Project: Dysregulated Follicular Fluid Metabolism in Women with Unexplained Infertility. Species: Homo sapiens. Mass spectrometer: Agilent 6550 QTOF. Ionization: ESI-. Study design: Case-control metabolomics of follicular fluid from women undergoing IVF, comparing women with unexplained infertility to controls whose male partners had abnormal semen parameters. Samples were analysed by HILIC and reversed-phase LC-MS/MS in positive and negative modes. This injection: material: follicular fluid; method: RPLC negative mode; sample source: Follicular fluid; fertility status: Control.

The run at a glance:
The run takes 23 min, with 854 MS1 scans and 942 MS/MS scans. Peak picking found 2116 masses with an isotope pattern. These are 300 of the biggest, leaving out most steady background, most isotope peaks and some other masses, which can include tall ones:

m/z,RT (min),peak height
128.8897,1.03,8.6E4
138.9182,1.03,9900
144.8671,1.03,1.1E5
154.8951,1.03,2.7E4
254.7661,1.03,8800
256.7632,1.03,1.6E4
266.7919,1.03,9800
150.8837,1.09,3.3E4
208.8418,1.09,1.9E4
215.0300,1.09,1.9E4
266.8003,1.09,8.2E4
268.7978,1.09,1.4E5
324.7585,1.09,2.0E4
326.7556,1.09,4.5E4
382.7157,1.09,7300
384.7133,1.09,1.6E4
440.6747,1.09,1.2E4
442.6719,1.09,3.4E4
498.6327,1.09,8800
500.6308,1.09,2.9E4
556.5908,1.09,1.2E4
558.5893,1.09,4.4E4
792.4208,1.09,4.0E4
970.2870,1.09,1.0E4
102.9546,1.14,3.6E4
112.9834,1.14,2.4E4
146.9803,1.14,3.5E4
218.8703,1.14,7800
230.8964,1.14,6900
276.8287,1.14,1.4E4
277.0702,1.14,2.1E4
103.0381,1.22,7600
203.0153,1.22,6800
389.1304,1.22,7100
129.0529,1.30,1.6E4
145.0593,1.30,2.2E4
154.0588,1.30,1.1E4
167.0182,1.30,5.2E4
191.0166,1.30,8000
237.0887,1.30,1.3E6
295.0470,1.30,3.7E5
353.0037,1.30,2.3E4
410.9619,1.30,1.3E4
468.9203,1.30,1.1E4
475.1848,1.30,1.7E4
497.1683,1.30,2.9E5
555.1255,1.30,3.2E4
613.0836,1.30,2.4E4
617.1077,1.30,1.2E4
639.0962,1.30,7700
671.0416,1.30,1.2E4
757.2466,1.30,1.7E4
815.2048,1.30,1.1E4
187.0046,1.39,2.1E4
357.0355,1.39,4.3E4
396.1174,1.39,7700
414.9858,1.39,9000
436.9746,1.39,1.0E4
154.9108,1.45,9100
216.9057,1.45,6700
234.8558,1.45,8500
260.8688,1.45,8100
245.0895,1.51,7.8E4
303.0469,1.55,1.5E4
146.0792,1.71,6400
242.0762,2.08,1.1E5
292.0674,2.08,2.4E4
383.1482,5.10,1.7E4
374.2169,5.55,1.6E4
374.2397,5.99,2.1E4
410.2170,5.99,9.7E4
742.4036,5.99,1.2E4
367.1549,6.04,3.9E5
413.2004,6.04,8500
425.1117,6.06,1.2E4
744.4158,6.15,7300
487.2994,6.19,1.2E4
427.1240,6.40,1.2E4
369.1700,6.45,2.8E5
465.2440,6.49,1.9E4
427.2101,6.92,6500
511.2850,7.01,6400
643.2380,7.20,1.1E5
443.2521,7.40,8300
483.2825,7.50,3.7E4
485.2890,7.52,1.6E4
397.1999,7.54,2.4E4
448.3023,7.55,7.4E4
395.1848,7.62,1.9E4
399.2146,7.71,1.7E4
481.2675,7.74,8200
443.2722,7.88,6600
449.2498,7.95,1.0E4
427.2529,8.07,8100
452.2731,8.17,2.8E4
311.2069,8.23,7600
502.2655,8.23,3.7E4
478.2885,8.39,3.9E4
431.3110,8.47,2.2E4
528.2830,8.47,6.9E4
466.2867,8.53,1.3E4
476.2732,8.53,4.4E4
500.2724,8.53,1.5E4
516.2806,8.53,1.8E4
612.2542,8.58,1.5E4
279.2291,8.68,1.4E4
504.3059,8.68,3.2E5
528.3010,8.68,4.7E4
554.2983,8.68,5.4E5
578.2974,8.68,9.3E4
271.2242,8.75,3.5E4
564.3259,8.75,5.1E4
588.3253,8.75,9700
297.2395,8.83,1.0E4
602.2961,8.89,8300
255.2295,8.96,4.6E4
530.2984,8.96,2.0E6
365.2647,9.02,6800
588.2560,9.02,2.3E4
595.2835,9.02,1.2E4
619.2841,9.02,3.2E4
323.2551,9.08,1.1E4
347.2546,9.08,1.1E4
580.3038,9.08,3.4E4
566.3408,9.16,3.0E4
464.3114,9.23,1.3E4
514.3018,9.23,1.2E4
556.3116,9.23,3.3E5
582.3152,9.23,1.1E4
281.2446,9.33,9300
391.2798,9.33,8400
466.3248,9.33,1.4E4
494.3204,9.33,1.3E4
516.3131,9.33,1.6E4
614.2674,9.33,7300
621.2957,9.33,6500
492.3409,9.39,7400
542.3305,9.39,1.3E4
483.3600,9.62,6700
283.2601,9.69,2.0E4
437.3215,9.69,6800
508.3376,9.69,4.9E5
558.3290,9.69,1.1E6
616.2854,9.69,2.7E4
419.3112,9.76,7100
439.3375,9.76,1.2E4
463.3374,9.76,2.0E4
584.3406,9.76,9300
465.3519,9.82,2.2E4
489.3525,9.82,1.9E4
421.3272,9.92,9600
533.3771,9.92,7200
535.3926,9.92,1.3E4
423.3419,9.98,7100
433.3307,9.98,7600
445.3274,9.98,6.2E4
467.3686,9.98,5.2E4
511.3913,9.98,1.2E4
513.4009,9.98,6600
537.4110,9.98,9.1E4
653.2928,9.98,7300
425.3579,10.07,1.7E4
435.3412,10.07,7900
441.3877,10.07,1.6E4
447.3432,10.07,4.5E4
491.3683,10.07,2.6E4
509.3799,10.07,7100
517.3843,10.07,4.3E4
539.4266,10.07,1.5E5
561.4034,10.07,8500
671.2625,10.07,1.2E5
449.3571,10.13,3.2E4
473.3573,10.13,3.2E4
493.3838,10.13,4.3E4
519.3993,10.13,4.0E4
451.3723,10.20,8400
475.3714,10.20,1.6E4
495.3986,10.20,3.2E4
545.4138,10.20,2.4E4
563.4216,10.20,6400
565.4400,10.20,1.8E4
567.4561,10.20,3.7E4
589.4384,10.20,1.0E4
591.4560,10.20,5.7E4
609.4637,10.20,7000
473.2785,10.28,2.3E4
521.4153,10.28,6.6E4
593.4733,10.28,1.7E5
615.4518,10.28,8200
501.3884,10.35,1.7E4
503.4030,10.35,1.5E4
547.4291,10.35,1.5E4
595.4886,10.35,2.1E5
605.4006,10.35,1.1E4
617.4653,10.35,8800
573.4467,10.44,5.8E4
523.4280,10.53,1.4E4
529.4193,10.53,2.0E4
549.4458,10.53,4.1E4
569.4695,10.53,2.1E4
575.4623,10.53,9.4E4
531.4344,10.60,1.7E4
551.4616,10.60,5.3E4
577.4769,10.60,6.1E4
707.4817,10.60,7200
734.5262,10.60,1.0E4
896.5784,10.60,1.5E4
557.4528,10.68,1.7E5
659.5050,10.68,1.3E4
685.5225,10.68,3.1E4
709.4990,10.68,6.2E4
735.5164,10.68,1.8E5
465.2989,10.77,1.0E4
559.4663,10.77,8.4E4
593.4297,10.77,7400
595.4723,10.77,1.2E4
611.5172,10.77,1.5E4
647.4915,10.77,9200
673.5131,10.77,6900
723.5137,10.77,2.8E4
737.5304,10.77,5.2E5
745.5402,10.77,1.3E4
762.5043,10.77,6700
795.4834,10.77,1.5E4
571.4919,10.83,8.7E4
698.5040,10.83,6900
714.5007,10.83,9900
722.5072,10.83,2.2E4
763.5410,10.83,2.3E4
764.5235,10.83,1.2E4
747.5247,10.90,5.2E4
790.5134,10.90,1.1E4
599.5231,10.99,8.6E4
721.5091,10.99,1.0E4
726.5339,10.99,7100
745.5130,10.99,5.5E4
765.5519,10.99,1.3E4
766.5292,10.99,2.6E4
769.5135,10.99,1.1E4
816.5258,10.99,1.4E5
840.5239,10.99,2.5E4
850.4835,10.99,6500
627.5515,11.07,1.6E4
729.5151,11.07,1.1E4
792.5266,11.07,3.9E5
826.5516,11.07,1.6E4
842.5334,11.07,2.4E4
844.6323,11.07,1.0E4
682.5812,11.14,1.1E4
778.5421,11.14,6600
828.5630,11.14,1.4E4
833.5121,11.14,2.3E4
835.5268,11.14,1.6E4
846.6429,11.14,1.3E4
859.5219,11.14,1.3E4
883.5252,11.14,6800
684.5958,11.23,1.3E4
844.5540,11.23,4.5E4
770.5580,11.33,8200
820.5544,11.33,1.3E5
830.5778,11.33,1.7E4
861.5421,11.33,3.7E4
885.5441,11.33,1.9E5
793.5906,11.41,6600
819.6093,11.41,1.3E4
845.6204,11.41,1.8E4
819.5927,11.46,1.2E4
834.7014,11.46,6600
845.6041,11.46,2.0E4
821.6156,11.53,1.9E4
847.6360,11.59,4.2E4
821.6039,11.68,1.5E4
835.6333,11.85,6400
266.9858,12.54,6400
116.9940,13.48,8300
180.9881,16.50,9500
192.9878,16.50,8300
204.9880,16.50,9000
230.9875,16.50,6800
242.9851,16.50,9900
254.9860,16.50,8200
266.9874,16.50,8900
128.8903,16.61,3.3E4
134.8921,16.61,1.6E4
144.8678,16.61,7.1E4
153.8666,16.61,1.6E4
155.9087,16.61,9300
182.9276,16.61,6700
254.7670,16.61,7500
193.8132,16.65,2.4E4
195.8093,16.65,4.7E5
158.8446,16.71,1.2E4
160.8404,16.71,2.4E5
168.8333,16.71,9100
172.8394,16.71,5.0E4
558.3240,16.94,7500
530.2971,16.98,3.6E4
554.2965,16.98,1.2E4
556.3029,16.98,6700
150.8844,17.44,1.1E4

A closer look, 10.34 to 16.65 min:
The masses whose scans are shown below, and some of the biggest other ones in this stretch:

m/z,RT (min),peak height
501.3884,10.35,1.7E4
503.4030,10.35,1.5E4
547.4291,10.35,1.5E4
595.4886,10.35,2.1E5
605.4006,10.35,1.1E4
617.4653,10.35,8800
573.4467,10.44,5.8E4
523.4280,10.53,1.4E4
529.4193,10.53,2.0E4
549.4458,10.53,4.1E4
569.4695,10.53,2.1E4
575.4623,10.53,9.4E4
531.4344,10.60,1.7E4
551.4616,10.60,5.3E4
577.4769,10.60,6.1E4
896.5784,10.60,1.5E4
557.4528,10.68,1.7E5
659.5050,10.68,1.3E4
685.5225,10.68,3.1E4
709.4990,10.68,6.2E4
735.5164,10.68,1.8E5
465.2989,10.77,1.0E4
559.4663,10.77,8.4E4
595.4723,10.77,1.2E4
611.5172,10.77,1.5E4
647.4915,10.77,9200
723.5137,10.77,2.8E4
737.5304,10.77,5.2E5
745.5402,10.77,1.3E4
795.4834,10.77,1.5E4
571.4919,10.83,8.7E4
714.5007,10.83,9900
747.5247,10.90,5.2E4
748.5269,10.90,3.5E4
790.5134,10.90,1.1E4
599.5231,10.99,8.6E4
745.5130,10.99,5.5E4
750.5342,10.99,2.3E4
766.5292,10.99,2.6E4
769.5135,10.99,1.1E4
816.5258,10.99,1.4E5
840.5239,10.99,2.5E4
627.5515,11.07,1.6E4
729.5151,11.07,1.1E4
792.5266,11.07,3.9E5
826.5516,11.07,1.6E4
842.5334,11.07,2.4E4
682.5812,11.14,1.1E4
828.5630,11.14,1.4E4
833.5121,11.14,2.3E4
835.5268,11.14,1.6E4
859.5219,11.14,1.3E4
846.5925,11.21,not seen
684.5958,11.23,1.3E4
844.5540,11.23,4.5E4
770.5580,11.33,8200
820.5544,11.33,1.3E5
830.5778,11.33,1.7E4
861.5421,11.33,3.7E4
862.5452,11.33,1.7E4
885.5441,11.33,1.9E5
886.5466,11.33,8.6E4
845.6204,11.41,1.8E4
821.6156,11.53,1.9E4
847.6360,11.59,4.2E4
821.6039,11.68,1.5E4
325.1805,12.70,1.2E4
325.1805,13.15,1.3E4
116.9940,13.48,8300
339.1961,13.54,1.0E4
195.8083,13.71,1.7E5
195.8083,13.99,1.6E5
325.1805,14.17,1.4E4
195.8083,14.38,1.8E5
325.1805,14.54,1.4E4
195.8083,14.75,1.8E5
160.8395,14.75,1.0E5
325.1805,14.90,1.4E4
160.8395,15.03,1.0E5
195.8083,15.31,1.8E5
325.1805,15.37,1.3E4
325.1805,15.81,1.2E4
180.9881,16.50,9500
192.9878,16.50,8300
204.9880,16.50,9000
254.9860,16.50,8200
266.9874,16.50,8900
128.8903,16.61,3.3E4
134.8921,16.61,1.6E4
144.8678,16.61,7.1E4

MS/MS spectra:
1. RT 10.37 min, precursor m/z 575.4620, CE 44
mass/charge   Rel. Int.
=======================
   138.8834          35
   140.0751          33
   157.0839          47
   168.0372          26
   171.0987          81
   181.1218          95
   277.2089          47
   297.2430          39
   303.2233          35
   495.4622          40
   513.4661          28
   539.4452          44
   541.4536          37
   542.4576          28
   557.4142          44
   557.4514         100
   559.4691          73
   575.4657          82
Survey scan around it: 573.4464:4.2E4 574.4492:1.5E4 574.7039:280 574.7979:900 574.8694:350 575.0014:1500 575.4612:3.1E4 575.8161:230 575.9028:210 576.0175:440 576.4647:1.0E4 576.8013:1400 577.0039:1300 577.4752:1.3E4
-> Tentative composition C36H63O5-. A better scan would help confirm this. Much of the strong signal is not assigned to this ion.

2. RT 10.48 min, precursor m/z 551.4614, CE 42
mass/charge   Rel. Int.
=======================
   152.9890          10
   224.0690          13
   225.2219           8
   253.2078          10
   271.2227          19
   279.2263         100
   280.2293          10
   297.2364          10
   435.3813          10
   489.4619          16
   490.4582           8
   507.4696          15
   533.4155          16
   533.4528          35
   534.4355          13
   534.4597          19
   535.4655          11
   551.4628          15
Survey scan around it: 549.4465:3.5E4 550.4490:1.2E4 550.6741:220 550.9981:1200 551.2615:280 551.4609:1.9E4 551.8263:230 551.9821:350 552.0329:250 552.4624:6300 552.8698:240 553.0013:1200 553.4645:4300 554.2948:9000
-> Tentative composition C34H63O5-. This ion alone may not settle the call. Much of the strong signal is not assigned to this ion.

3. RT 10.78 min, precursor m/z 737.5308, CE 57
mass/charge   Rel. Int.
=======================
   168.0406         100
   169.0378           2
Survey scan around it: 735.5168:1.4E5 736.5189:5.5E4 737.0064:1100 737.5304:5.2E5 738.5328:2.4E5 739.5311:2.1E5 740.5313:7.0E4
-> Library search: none. Formula candidates: C39H79ClN2O6P-, score 0.25.

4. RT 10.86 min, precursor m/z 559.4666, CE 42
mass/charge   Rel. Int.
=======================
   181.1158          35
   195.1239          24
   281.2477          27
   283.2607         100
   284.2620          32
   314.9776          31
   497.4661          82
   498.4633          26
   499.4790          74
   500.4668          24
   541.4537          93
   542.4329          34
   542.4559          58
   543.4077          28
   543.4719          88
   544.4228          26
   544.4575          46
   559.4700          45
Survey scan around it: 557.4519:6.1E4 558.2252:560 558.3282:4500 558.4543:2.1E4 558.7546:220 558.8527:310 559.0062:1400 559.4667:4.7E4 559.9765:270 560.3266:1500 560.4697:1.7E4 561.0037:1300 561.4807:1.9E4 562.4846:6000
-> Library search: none. Formula candidates: C31H63N2O6-, score 0.40. Losses from the precursor: H2O to 541.4537.

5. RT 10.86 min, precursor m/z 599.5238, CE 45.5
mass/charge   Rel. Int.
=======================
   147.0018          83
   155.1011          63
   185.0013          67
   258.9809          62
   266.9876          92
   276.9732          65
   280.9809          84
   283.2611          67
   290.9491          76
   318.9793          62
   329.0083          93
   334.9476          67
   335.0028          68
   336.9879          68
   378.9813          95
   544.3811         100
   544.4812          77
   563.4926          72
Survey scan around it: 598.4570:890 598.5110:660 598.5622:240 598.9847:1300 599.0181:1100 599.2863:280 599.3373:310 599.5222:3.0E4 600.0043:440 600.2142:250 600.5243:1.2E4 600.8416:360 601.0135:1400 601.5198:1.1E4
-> Tentative composition C36H71O6-. A better scan would help confirm this. Much of the strong signal is not assigned to this ion.

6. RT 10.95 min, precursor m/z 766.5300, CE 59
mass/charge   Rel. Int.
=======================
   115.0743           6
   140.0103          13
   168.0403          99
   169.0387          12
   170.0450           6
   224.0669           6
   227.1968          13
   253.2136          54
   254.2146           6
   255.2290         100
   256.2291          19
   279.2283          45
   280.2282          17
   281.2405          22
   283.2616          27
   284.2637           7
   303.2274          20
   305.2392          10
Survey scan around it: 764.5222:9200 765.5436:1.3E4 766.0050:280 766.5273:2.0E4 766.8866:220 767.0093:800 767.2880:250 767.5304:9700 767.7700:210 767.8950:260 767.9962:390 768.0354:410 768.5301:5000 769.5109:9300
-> The ion is C43H77NO8P-.

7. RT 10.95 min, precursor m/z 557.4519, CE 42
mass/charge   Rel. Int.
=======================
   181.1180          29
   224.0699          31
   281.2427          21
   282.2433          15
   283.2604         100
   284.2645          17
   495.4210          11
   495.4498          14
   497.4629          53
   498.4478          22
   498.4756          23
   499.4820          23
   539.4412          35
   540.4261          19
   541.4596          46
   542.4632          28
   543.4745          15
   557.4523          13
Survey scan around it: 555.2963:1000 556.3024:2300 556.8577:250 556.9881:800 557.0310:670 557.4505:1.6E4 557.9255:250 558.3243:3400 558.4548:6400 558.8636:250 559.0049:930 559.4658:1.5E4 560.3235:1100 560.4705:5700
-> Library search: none. No formula scored well. Losses from the precursor: NH3 to 540.4261, H2O to 539.4412.

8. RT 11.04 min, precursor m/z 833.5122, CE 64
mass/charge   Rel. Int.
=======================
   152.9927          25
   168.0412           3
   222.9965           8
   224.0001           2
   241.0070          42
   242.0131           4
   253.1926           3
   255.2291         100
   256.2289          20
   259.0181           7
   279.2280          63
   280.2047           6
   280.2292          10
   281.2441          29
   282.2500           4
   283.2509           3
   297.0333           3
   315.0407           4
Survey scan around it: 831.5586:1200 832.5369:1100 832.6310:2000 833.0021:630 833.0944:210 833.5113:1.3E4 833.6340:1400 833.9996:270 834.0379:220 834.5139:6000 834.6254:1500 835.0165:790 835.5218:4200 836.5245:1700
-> Tentative composition C43H78O13P-. The call may need more than this one scan. Much of the strong signal is not assigned to this ion.

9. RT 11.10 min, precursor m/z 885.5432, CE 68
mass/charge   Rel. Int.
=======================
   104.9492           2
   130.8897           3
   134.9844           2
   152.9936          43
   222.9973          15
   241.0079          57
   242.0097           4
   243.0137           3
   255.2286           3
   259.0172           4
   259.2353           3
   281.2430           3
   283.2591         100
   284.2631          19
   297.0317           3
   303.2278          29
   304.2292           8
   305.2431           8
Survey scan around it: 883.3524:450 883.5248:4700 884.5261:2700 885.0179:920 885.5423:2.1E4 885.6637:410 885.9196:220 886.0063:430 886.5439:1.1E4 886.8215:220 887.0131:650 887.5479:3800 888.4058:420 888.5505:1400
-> The ion is C47H82O13P-.

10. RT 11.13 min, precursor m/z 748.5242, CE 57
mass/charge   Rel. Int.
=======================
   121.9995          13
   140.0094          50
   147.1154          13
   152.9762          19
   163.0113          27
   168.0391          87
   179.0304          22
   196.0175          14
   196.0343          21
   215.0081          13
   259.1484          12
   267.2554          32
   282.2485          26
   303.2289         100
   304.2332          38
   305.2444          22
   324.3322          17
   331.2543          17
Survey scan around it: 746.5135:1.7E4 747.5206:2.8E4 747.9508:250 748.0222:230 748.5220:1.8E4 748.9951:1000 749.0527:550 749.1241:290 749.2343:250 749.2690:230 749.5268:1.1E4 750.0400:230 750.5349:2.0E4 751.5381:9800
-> The ion is C43H75NO7P-. This ion alone may not settle the call.

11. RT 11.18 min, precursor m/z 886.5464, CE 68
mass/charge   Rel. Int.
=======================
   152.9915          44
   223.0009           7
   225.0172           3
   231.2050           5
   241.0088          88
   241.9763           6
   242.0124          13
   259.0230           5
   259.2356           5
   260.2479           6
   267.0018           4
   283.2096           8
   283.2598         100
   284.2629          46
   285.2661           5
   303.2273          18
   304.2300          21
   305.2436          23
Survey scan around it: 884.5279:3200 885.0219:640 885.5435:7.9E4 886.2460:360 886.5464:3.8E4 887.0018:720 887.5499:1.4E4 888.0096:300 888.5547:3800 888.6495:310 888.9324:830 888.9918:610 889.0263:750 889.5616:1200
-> The ion is C47H82O13P-. What was isolated is the M+1 isotope of that ion.

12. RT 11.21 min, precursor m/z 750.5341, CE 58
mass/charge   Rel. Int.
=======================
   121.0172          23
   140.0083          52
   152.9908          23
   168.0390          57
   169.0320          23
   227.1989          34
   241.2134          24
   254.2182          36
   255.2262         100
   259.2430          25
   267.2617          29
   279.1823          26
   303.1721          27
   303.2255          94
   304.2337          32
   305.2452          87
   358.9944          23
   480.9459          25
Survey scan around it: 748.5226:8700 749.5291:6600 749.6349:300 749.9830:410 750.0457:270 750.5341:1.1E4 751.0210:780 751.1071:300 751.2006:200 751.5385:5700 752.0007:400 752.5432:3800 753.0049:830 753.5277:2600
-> Tentative composition C43H77NO7P-. A better scan would help confirm this.

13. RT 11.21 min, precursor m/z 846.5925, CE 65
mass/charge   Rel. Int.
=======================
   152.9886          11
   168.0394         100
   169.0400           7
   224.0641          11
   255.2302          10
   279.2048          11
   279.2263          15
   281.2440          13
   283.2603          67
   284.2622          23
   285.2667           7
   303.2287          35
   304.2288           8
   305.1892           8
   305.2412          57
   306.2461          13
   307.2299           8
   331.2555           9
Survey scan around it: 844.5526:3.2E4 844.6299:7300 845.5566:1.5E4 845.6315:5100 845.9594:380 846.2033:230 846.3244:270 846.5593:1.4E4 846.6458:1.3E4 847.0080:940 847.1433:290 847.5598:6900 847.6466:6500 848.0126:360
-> Tentative composition C49H85NO8P-. A better scan would help confirm this.

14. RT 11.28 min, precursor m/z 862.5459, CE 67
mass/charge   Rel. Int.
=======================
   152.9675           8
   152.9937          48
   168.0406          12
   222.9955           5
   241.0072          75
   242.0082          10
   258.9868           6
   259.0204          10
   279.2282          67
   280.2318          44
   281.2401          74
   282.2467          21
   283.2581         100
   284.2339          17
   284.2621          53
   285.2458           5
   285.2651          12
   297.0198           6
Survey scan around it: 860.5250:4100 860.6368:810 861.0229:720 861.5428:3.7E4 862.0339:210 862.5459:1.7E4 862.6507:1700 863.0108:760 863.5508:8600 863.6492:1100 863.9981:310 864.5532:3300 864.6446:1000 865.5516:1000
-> Tentative composition C45H82O13P-. What was isolated is the M+1 isotope of that ion.

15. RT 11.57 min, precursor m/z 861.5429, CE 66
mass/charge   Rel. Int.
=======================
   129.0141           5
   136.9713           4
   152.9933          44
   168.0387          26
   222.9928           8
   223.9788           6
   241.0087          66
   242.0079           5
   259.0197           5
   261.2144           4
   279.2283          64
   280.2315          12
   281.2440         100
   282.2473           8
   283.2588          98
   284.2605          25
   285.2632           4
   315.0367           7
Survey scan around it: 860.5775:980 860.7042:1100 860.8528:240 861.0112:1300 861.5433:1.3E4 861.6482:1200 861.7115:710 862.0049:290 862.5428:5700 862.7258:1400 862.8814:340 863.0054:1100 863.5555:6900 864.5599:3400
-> The fragments point to phosphatidylinositol: PI 18:1_18:1, C45H83O13P, [M-H]-.
Peak formulas, by exact mass:
241.0087: C6H10O8P-
259.0197: C6H12O9P-

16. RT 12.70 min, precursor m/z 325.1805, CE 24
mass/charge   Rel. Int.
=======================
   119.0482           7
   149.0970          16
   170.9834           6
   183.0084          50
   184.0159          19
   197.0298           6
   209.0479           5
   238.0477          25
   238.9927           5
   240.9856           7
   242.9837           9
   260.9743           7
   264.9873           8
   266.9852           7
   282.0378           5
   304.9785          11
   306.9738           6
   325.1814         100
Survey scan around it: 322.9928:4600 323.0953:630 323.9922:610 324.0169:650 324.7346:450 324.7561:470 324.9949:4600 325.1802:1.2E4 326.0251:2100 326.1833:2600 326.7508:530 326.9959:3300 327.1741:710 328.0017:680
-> The ion is C18H29O3S-. A better scan would help confirm this.

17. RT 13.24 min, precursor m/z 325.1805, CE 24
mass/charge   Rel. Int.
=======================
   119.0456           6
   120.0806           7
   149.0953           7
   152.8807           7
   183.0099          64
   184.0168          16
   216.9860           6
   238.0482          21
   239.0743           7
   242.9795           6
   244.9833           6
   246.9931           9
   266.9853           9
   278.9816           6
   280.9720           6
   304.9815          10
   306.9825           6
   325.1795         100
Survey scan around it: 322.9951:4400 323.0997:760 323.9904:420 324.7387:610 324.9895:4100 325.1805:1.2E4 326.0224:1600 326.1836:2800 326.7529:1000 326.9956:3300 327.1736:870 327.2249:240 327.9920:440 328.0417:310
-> The ion is C18H29O3S-. A better scan would help confirm this.

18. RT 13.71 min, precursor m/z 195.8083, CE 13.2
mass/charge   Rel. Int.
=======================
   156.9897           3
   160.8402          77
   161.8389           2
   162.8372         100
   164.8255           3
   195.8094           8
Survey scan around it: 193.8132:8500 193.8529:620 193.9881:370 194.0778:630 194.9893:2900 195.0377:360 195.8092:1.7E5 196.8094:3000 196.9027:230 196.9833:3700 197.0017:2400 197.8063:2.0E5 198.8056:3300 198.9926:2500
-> Reads as inorganic or metal-containing ion.

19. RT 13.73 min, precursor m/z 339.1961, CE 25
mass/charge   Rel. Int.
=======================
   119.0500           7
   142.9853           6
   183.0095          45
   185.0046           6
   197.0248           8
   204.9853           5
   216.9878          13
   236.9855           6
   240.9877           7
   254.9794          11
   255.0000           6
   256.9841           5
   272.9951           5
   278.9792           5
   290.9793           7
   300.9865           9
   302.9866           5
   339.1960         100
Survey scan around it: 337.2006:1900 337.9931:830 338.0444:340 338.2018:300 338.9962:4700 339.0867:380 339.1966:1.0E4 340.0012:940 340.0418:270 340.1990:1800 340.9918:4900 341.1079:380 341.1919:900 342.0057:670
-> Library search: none. Formula candidates: C19H31O3S-, score 0.13.

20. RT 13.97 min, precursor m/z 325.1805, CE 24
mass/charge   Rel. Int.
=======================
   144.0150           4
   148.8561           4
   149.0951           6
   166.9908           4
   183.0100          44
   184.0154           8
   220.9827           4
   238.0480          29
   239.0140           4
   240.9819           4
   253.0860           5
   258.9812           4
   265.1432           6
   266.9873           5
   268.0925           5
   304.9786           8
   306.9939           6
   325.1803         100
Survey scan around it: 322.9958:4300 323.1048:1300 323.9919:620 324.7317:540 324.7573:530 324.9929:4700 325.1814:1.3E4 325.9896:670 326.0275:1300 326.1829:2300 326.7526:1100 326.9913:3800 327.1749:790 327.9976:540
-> Tentative composition C18H29O3S-. A better scan would help confirm this.

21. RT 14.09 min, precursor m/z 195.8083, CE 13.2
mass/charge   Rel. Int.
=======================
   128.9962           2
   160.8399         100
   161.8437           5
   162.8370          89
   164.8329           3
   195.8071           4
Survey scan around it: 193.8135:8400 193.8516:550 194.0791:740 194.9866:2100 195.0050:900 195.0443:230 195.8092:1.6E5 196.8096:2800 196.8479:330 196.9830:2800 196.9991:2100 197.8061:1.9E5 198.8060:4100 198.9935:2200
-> Reads as inorganic or metal-containing ion.

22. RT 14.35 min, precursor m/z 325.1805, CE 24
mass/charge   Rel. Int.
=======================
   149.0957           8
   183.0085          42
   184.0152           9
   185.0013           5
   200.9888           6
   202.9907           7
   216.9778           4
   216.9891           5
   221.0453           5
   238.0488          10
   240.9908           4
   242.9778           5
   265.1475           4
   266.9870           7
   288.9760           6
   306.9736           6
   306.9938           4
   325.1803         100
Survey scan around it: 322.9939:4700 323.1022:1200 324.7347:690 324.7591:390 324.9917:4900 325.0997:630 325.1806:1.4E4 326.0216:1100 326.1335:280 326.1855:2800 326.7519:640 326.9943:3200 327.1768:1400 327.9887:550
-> The ion is C18H29O3S-. A better scan would help confirm this.

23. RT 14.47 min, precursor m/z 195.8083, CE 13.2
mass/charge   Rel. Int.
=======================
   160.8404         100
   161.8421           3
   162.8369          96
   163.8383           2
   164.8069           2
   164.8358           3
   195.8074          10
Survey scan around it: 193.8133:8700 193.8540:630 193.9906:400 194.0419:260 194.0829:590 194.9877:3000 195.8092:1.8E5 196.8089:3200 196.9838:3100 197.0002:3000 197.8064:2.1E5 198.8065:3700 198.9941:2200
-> Reads as inorganic or metal-containing ion.

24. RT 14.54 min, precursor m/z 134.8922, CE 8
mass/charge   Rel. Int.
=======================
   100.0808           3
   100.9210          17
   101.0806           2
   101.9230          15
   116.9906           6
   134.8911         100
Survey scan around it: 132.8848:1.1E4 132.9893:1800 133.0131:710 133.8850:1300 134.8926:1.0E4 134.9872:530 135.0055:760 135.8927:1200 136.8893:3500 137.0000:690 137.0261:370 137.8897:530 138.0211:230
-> Reads as inorganic or metal-containing ion. A better scan would help confirm this.

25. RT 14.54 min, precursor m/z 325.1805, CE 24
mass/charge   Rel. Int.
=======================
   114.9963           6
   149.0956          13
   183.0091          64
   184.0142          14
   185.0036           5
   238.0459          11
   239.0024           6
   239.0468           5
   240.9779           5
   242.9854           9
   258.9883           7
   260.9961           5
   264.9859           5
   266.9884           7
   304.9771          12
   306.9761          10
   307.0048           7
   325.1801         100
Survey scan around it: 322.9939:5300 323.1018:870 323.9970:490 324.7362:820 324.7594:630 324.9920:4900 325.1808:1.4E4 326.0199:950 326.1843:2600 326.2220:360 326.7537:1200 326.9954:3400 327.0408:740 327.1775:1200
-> Tentative composition C18H29O3S-. A better scan would help confirm this.

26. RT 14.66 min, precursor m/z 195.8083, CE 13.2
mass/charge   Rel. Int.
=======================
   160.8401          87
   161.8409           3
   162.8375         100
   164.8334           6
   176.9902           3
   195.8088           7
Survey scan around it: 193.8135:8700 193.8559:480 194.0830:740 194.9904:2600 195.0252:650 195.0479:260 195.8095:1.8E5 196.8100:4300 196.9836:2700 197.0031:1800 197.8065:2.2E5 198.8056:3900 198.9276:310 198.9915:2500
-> Reads as inorganic or metal-containing ion.

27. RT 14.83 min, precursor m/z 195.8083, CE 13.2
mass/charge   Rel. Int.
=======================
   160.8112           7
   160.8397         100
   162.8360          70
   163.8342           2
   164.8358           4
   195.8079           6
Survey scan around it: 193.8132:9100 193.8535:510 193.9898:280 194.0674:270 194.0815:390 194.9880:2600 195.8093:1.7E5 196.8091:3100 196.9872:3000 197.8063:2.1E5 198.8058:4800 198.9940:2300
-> Reads as inorganic or metal-containing ion.

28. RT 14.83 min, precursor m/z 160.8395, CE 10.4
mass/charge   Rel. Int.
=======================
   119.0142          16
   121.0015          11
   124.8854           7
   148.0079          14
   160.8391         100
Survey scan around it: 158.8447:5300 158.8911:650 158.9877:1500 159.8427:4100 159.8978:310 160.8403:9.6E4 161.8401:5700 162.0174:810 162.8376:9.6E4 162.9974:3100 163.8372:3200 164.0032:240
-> Reads as inorganic or metal-containing ion. A better scan would help confirm this.

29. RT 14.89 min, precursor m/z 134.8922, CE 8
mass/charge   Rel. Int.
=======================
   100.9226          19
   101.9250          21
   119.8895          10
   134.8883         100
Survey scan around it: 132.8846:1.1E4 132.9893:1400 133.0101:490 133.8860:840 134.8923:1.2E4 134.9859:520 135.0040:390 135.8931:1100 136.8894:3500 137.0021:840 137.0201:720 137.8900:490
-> Reads as inorganic or metal-containing ion. A better scan would help confirm this.

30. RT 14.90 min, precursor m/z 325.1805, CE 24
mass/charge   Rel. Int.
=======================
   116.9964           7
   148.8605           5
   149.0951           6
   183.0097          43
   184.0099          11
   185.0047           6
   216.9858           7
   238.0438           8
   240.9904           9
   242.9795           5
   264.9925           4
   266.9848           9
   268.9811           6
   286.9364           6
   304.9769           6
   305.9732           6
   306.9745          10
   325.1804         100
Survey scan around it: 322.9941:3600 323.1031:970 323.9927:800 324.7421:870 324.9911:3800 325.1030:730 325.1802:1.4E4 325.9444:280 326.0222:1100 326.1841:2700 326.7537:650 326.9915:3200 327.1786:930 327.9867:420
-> The ion is C18H29O3S-. A better scan would help confirm this.

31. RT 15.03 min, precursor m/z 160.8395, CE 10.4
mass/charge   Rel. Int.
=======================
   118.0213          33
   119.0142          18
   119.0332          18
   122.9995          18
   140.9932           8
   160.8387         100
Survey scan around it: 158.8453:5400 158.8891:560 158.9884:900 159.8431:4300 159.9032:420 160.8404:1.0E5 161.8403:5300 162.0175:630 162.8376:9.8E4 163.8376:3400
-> Reads as inorganic or metal-containing ion. A better scan would help confirm this.

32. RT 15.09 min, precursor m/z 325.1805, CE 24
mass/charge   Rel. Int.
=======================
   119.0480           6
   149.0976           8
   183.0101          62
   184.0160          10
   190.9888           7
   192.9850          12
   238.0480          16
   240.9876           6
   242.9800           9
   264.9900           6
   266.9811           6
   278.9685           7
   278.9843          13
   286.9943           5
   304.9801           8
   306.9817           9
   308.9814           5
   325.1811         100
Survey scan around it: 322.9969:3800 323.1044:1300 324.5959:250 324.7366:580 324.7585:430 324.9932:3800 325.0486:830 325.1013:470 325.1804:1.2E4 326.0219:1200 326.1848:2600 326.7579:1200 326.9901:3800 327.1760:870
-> The ion is C18H29O3S-. A better scan would help confirm this.

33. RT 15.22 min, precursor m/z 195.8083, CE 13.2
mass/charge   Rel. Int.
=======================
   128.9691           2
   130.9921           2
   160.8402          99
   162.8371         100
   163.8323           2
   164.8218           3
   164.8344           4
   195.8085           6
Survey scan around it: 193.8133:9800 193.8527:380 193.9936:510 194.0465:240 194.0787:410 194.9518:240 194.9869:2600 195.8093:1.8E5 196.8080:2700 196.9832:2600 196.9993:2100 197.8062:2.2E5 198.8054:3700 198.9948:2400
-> Reads as inorganic or metal-containing ion.

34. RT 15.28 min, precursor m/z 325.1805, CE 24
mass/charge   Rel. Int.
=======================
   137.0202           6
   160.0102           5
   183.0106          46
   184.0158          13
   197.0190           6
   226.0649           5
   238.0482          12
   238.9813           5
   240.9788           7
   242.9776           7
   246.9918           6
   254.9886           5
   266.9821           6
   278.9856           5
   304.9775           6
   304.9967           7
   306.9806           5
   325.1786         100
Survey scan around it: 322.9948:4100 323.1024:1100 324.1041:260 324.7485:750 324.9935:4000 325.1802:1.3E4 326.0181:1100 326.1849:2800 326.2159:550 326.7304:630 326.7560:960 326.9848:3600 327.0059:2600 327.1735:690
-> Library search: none. Formula candidates: C18H29O3S-, score 0.10.

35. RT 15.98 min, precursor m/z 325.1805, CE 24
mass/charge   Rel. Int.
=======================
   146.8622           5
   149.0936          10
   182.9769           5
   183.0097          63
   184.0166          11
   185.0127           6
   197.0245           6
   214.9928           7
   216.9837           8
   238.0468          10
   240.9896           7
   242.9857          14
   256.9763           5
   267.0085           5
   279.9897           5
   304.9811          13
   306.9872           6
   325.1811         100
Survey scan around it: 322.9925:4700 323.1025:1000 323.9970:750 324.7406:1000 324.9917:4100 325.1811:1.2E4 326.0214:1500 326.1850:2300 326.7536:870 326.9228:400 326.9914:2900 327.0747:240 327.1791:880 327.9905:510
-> The ion is C18H29O3S-. A better scan would help confirm this.

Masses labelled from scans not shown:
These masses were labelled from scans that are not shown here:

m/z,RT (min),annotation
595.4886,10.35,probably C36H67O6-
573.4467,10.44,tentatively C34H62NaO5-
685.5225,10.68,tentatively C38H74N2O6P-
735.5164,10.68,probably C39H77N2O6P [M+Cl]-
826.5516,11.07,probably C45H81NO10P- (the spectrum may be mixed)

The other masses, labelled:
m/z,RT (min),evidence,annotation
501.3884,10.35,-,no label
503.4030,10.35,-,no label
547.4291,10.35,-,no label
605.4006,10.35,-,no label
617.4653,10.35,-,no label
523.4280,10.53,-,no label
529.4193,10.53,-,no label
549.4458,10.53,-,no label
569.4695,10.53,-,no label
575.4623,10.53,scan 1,tentatively C36H63O5- (the spectrum may be mixed)
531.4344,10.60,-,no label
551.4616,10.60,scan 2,tentatively C34H63O5- (the spectrum may be mixed)
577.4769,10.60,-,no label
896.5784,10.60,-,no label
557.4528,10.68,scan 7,no label
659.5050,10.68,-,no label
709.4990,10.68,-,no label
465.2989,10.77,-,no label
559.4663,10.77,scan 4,no label
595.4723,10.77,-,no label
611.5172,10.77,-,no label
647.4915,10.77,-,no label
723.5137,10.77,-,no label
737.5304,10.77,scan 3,no label
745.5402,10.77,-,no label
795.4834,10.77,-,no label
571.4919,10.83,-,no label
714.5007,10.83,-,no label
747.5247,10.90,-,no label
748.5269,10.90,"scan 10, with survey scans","probably an isotope peak of 747.5247, and not the ion that its scan alone suggests"
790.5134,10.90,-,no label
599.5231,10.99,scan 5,tentatively C36H71O6- (the spectrum may be mixed)
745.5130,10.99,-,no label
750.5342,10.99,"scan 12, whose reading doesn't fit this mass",no label
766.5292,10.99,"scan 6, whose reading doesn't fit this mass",no label
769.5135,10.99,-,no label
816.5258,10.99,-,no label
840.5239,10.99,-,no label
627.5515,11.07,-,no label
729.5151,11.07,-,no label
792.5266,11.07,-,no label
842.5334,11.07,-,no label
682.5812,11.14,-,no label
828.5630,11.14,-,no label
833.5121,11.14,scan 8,tentatively C43H78O13P- (the spectrum may be mixed)
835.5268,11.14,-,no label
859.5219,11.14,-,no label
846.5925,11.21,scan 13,"tentatively C49H85NO8P- (not in the survey scan, so doubtful)"
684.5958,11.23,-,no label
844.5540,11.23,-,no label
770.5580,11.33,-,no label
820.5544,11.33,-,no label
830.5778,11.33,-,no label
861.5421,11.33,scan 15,"PI 18:1_18:1, C45H83O13P [M-H]-"
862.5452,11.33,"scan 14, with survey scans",probably an isotope peak of 861.5421
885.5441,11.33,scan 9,probably C47H82O13P-
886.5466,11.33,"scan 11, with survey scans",probably an isotope peak of 885.5441
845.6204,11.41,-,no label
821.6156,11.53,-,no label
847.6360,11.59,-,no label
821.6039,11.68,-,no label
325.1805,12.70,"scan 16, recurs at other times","probably C18H29O3S- (perhaps background, or a peak's tail)"
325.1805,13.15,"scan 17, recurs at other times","probably C18H29O3S- (perhaps background, or a peak's tail)"
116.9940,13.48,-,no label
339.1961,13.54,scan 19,no label
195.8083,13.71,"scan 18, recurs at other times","probably an inorganic or metal-containing ion (perhaps background, or a peak's tail)"
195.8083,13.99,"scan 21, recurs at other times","probably an inorganic or metal-containing ion (perhaps background, or a peak's tail)"
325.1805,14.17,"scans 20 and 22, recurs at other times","tentatively C18H29O3S- (perhaps background, or a peak's tail)"
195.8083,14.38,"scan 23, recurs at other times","probably an inorganic or metal-containing ion (perhaps background, or a peak's tail)"
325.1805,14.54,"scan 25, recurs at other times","tentatively C18H29O3S- (perhaps background, or a peak's tail)"
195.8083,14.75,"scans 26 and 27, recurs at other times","probably an inorganic or metal-containing ion (perhaps background, or a peak's tail)"
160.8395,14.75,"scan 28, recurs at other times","probably an inorganic or metal-containing ion (perhaps background, or a peak's tail)"
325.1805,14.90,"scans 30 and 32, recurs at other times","probably C18H29O3S- (perhaps background, or a peak's tail)"
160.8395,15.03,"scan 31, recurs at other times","probably an inorganic or metal-containing ion (perhaps background, or a peak's tail)"
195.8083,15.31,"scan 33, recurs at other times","probably an inorganic or metal-containing ion (perhaps background, or a peak's tail)"
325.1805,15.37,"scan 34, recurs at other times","no label (perhaps background, or a peak's tail)"
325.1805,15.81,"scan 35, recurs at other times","probably C18H29O3S- (perhaps background, or a peak's tail)"
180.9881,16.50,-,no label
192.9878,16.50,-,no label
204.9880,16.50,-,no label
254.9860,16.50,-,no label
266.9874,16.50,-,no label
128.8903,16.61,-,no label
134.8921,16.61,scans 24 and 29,probably an inorganic or metal-containing ion
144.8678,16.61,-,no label